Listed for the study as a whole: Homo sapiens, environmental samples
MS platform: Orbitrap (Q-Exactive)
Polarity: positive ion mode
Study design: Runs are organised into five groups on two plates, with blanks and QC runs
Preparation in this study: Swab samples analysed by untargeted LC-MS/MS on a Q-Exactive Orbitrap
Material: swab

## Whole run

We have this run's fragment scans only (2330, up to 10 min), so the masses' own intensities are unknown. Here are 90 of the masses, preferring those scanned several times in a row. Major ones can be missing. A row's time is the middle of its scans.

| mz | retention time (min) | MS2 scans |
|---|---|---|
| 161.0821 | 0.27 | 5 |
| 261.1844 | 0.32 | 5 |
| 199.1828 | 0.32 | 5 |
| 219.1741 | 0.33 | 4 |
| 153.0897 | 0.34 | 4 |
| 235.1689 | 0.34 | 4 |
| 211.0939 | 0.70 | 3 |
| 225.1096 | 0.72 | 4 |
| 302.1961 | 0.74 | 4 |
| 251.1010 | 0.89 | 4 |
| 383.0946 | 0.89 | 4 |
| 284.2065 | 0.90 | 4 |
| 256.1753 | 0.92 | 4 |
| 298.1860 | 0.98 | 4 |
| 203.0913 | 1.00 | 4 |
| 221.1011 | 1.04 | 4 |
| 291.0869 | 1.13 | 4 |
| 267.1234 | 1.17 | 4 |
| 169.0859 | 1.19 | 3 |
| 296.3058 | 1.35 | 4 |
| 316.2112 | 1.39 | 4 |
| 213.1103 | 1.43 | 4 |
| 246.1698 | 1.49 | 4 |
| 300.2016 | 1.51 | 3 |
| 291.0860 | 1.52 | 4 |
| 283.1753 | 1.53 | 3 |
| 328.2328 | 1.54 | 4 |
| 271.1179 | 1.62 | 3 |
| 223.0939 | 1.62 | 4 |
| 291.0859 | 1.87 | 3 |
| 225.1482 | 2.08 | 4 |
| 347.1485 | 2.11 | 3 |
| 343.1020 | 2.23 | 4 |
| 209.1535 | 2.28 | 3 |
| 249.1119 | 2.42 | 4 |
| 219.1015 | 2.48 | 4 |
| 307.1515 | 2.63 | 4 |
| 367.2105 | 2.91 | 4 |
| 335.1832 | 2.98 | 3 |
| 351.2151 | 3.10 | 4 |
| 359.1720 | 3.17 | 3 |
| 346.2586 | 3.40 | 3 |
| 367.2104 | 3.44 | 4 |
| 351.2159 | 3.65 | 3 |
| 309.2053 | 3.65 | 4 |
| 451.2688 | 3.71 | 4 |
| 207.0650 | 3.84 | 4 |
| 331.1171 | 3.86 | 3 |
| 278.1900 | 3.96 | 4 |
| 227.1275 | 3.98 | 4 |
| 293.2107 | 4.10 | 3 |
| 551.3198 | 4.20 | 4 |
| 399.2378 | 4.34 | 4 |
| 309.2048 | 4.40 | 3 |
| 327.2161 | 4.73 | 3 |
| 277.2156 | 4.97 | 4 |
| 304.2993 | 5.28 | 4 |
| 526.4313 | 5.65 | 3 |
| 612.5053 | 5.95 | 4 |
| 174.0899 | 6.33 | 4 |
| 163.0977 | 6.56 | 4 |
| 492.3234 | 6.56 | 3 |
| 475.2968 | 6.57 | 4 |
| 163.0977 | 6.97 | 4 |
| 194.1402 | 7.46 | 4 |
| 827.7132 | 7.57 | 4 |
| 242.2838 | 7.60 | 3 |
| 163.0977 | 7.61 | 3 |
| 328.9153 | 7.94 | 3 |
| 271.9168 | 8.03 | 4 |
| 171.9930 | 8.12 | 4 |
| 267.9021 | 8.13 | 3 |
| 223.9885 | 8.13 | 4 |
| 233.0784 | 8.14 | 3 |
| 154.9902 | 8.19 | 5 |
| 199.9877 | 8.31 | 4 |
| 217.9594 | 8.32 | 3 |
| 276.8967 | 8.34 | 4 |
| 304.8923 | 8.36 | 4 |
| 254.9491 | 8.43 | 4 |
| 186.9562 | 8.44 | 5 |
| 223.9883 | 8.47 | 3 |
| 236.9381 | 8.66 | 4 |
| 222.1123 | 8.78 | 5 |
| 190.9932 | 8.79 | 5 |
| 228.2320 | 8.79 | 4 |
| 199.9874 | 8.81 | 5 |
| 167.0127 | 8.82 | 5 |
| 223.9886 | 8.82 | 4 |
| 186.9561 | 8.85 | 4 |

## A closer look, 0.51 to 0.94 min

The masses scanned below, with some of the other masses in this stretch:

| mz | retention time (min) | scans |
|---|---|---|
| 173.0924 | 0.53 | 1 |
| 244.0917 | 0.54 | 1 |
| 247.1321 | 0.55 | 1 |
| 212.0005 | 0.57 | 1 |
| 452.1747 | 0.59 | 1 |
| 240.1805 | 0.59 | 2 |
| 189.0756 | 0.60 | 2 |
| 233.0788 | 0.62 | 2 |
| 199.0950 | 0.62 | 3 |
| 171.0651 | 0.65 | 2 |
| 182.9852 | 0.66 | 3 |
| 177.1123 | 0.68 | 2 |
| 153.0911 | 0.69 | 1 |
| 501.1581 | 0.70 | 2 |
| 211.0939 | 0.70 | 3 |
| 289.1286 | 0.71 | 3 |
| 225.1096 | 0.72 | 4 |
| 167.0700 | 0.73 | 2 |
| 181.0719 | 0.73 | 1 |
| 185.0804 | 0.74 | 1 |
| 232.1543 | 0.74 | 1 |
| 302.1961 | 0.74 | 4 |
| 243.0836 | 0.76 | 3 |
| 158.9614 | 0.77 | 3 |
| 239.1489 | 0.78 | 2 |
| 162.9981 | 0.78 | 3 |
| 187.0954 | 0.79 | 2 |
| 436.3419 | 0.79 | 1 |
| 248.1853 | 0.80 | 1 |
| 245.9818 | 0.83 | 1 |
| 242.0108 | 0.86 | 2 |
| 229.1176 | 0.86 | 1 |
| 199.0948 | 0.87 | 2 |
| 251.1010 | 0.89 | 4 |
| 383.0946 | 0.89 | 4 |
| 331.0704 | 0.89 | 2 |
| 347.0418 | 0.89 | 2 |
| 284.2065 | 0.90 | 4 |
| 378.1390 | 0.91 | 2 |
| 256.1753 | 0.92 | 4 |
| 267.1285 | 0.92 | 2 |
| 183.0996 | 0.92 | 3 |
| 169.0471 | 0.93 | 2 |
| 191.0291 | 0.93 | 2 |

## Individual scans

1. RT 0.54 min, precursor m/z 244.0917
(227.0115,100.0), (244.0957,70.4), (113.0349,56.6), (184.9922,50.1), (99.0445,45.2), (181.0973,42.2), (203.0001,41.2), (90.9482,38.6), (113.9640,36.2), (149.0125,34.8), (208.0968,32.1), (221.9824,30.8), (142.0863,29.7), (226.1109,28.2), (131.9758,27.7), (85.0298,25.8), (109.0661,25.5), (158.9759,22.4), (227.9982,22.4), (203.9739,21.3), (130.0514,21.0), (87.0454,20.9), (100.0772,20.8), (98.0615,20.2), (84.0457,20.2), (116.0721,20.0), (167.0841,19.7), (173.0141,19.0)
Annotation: Small ions: 113.0349 C4H5N2O2+, 99.0445 C5H7O2+.

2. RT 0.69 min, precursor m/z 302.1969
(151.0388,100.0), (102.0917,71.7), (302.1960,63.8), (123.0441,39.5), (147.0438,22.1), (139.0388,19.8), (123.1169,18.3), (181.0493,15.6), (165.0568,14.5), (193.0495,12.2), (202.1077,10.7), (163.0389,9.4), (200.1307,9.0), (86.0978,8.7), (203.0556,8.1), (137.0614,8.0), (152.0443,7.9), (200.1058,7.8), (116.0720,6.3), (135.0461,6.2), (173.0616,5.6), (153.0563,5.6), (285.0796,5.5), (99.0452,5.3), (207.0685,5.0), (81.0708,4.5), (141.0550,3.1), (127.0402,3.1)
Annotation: Tentatively CC1(C)CC(OC(=O)CCC(=O)O)CC(C)(C)N1CCO (C15H27NO5, [M+H]+). A better scan would help confirm this.
Chance of each structure for C15H27NO5 [M+H]+: CC1(C)CC(OC(=O)CCC(=O)O)CC(C)(C)N1CCO: 0.60; not listed: 0.40
Peak formulas, by exact mass: 81.0708 = C6H9+; 102.0917 = C5H12NO+; 123.0441 = C7H7O2+; 123.1169 = C9H15+; 139.0388 = C7H7O3+; 147.0438 = C9H7O2+; 151.0388 = C8H7O3+; 163.0389 = C9H7O3+; 202.1077 = C9H16NO4+; 302.1960 = C15H28NO5+ (precursor)

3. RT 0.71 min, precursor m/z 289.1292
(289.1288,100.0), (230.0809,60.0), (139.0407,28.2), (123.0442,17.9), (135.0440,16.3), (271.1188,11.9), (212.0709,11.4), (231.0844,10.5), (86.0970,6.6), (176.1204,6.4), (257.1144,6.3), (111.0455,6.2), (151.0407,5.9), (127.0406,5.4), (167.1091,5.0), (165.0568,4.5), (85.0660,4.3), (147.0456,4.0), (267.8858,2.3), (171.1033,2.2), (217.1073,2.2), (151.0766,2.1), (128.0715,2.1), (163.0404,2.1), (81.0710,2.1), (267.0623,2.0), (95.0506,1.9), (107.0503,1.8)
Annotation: Ion C14H17N4O3+, likely [M+H]+ of C14H16N4O3; structure open.
Peak formulas, by exact mass: 86.0970 = C5H12N+; 123.0442 = C7H7O2+; 135.0440 = C8H7O2+; 176.1204 = C12H16O+•; 212.0709 = C13H10NO2+; 230.0809 = C13H12NO3+; 271.1188 = C14H15N4O2+; 289.1288 = C14H17N4O3+ (precursor)

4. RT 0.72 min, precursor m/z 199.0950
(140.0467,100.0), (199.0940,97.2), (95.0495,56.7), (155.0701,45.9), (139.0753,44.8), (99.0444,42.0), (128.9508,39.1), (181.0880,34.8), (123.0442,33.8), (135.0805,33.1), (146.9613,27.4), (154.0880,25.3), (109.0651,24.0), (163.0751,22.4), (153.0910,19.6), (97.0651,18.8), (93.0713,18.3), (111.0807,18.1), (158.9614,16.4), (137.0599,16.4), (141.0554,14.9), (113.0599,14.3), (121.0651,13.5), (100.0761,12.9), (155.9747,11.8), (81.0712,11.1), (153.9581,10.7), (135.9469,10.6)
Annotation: Mass differences fit 2 H2O to 163.0751, CH2O2 to 153.0910, C2H4O2 to 139.0753, CH2O2 + H2O to 135.0805. Small ions: 141.0554 C7H9O3+, 123.0442 C7H7O2+, 121.0651 C8H9O+, 113.0599 C6H9O2+, 111.0807 C7H11O+, 109.0651 C7H9O+, 99.0444 C5H7O2+, 97.0651 C6H9O+, 95.0495 C6H7O+.

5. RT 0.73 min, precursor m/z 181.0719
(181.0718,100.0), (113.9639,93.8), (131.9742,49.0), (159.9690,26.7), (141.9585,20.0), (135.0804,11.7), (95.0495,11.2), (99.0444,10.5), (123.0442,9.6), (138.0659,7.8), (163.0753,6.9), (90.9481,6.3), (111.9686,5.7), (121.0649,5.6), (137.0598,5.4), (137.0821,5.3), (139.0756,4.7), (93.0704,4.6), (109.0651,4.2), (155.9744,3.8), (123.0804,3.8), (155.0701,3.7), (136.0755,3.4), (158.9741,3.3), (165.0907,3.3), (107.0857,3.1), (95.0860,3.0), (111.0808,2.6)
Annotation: Ion formula probably C7H9N4O2+. Some main peaks are unassigned, so the spectrum may be mixed.

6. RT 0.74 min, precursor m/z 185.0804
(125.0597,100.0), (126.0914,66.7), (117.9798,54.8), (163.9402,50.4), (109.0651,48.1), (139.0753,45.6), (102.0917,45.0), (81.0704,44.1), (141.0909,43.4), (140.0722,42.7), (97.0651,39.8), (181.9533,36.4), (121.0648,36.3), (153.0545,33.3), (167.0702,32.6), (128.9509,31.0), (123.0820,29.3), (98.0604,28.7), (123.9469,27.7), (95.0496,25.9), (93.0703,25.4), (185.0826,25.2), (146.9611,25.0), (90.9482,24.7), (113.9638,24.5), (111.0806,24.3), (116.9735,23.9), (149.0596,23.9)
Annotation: Ion formula probably C9H13O4+.
Peak formulas, by exact mass: 81.0704 = C6H9+; 93.0703 = C7H9+; 95.0496 = C6H7O+; 97.0651 = C6H9O+; 109.0651 = C7H9O+; 111.0806 = C7H11O+; 121.0648 = C8H9O+; 125.0597 = C7H9O2+; 139.0753 = C8H11O2+; 141.0909 = C8H13O2+; 149.0596 = C9H9O2+; 153.0545 = C8H9O3+; 167.0702 = C9H11O3+; 185.0826 = C9H13O4+ (precursor)

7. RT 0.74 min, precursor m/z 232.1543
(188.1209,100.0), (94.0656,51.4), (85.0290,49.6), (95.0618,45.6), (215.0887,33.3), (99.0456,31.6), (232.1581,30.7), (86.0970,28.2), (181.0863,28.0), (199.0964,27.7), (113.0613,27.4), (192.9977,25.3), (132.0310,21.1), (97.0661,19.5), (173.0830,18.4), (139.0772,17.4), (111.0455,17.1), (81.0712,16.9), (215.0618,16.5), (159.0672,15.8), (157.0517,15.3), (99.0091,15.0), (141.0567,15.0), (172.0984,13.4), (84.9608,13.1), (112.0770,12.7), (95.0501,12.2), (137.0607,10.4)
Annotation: The ion is C11H22NO4+. Some main peaks are unassigned, so the spectrum may be mixed.

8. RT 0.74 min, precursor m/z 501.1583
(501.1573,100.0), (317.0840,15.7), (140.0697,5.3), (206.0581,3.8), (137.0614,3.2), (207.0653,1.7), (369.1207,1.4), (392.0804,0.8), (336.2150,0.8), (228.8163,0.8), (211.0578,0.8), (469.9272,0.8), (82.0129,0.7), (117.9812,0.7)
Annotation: Ion formula probably C20H30NaO13+. A better scan would help confirm this.
Chance of each structure for C20H30O13 [M+Na]+: Kelampayoside A, COc1cc(OC2OC(COC3OCC(O)(CO)C3O)C(O)C(O)C2O)cc(OC)c1OC: 0.14; COc1cc(OC2OC(COC3OCC(O)C(O)C3O)C(O)C(O)C2O)cc(OC)c1OC: 0.03; not listed: 0.83
Peak formulas, by exact mass: 206.0581 = C11H10O4+•; 207.0653 = C11H11O4+; 211.0578 = C8H12NaO5+; 317.0840 = C11H18NaO9+; 501.1573 = C20H30NaO13+ (precursor)

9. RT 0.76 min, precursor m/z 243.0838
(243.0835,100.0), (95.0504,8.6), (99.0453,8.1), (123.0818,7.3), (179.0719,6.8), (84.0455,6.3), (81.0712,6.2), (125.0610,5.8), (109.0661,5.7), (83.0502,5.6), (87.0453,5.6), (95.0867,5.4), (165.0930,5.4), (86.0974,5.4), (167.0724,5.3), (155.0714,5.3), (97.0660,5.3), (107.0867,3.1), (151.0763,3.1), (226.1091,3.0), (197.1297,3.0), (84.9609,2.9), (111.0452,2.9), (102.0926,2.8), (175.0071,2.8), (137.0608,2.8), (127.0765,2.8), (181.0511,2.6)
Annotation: Not annotated.

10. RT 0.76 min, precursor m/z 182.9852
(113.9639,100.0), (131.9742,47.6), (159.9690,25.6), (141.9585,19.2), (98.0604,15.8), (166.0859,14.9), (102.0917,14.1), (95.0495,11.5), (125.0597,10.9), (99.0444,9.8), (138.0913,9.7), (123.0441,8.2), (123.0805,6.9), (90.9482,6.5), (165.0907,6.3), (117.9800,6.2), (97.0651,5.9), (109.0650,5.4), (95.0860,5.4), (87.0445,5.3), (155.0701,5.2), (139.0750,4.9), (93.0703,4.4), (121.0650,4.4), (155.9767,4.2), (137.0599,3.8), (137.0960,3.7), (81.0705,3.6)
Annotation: Reads as iron adduct ion (FeC5H7N2O2+). A better scan would help confirm this.

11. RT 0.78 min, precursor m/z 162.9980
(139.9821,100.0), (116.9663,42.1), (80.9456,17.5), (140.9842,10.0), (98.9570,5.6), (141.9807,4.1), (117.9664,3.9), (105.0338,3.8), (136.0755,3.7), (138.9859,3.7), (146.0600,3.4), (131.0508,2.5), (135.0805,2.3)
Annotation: Reads as inorganic or metal-containing ion.

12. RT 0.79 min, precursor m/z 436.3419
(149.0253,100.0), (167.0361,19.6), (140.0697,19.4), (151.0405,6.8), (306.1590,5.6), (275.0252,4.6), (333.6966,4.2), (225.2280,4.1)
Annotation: Ion formula probably C26H46NO4+. A better scan would help confirm this.

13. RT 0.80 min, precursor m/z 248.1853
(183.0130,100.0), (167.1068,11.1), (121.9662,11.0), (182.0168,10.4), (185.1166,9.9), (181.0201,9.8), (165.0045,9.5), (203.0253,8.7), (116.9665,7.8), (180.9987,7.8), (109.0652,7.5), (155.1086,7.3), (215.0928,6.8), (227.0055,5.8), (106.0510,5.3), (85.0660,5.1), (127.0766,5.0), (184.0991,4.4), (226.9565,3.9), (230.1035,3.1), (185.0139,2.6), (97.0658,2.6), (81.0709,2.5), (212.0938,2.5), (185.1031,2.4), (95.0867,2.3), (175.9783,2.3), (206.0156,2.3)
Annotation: Ion formula probably C12H26NO4+. A better scan would help confirm this. Some main peaks are unassigned, so the spectrum may be mixed.

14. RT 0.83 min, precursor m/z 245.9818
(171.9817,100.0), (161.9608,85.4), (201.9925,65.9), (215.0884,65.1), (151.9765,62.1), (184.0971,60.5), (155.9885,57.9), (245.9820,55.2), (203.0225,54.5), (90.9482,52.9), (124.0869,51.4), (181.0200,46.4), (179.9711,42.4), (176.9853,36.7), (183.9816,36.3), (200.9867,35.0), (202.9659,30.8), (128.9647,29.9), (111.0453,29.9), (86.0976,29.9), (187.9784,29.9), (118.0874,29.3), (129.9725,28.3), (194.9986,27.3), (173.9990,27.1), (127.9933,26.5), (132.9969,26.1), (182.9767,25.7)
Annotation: Reads as iron adduct ion (FeC8H6N4O2+).

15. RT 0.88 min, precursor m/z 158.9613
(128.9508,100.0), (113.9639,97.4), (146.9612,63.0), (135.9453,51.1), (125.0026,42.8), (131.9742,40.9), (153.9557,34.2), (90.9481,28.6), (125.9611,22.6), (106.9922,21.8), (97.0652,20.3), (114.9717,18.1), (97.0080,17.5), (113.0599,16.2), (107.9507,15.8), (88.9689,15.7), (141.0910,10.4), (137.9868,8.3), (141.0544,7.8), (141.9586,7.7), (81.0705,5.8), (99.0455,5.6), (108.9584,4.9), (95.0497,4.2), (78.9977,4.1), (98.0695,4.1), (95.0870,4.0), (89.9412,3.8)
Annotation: Reads as salt cluster ion.

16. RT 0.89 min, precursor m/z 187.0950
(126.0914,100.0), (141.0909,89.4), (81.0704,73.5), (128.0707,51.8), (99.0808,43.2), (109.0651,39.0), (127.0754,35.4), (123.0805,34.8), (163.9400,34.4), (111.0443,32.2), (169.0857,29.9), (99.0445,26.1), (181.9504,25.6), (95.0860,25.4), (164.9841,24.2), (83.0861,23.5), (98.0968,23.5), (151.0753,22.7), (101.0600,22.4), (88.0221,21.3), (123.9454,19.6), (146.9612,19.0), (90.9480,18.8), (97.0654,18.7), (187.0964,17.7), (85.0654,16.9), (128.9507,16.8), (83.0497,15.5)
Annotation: Mass differences fit H2O to 169.0857, CH2O2 to 141.0909, C2H4O2 to 127.0754, CH2O2 + H2O to 123.0805. Small ions: 111.0443 C6H7O2+, 109.0651 C7H9O+, 101.0600 C5H9O2+, 99.0808 C6H11O+, 99.0445 C5H7O2+.

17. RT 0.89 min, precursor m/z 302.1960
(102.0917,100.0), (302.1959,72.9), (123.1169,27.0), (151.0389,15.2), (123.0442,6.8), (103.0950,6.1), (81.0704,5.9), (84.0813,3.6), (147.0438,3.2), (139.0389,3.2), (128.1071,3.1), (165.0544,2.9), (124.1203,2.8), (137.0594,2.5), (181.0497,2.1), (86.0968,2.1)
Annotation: [M+H]+ of C15H27NO5, probably CC1(C)CC(OC(=O)CCC(=O)O)CC(C)(C)N1CCO.
Chance of each structure for C15H27NO5 [M+H]+: CC1(C)CC(OC(=O)CCC(=O)O)CC(C)(C)N1CCO: 0.71; not listed: 0.29
Peak formulas, by exact mass: 81.0704 = C6H9+; 102.0917 = C5H12NO+; 123.0442 = C7H7O2+; 123.1169 = C9H15+; 151.0389 = C8H7O3+; 302.1959 = C15H28NO5+ (precursor)

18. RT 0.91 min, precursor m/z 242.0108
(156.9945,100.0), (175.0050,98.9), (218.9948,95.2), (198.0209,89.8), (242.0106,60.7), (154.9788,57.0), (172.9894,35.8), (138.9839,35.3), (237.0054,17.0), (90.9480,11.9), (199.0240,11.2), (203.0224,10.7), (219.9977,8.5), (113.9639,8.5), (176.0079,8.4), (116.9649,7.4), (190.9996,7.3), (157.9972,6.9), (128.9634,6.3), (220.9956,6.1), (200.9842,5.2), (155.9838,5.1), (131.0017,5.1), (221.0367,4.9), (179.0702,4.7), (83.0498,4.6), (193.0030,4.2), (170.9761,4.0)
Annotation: Reads as iron adduct ion (FeC8H12NO4+).

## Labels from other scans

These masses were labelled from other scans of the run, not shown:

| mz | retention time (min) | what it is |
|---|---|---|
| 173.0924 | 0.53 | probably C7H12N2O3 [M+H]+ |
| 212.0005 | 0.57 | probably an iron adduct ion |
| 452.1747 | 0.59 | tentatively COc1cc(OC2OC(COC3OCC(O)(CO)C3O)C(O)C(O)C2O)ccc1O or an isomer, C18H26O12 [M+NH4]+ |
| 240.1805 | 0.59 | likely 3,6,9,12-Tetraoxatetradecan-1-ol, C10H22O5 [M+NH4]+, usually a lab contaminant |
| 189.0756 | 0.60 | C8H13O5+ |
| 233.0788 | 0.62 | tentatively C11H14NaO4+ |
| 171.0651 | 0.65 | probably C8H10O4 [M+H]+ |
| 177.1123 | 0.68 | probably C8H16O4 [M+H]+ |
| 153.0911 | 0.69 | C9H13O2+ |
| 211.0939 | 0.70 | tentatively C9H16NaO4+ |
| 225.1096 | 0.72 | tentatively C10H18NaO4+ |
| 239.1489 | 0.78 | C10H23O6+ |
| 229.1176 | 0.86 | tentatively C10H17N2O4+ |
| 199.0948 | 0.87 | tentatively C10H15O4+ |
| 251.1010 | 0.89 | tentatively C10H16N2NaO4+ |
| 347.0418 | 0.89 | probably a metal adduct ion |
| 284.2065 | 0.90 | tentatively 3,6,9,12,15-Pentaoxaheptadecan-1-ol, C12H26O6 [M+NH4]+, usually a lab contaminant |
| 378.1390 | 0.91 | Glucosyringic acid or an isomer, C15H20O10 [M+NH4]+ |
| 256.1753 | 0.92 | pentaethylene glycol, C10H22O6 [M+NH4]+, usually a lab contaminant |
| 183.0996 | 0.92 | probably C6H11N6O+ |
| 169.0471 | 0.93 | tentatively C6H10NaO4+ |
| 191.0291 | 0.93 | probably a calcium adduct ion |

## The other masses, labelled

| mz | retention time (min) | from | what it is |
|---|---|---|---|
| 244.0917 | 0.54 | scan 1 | unknown |
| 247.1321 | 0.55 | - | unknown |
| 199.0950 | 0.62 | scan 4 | unknown |
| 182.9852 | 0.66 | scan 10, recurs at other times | probably an iron adduct ion (perhaps background, or a peak's tail) |
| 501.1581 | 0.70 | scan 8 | tentatively C20H30NaO13+ |
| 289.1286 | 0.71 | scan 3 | probably C14H16N4O3 [M+H]+ |
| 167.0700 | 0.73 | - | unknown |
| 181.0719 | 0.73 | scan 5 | tentatively C7H9N4O2+ (the spectrum may be mixed) |
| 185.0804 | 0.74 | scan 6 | tentatively C9H13O4+ |
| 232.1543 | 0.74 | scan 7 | probably C11H22NO4+ (the spectrum may be mixed) |
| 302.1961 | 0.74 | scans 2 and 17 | likely CC1(C)CC(OC(=O)CCC(=O)O)CC(C)(C)N1CCO, C15H27NO5 [M+H]+, usually a lab contaminant |
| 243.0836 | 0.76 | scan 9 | unknown |
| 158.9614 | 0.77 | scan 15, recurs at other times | probably a salt cluster ion (perhaps background, or a peak's tail) |
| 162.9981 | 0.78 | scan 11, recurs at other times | probably an inorganic or metal-containing ion (perhaps background, or a peak's tail) |
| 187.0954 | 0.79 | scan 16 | unknown |
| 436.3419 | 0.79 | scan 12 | tentatively C26H46NO4+ |
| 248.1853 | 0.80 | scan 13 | tentatively C12H26NO4+ (the spectrum may be mixed) |
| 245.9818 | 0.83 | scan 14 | probably an iron adduct ion |
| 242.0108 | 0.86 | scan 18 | probably an iron adduct ion |
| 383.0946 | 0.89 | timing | probably [M+Na]+ of the molecule that gives 378.1390 (Glucosyringic acid or an isomer) |
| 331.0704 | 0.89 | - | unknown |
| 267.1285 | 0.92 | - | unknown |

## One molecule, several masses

- At 0.91 min, 2 masses probably come from one molecule, Glucosyringic acid or an isomer (C15H20O10): 378.1390 [M+NH4]+ and 383.0946 [M+Na]+.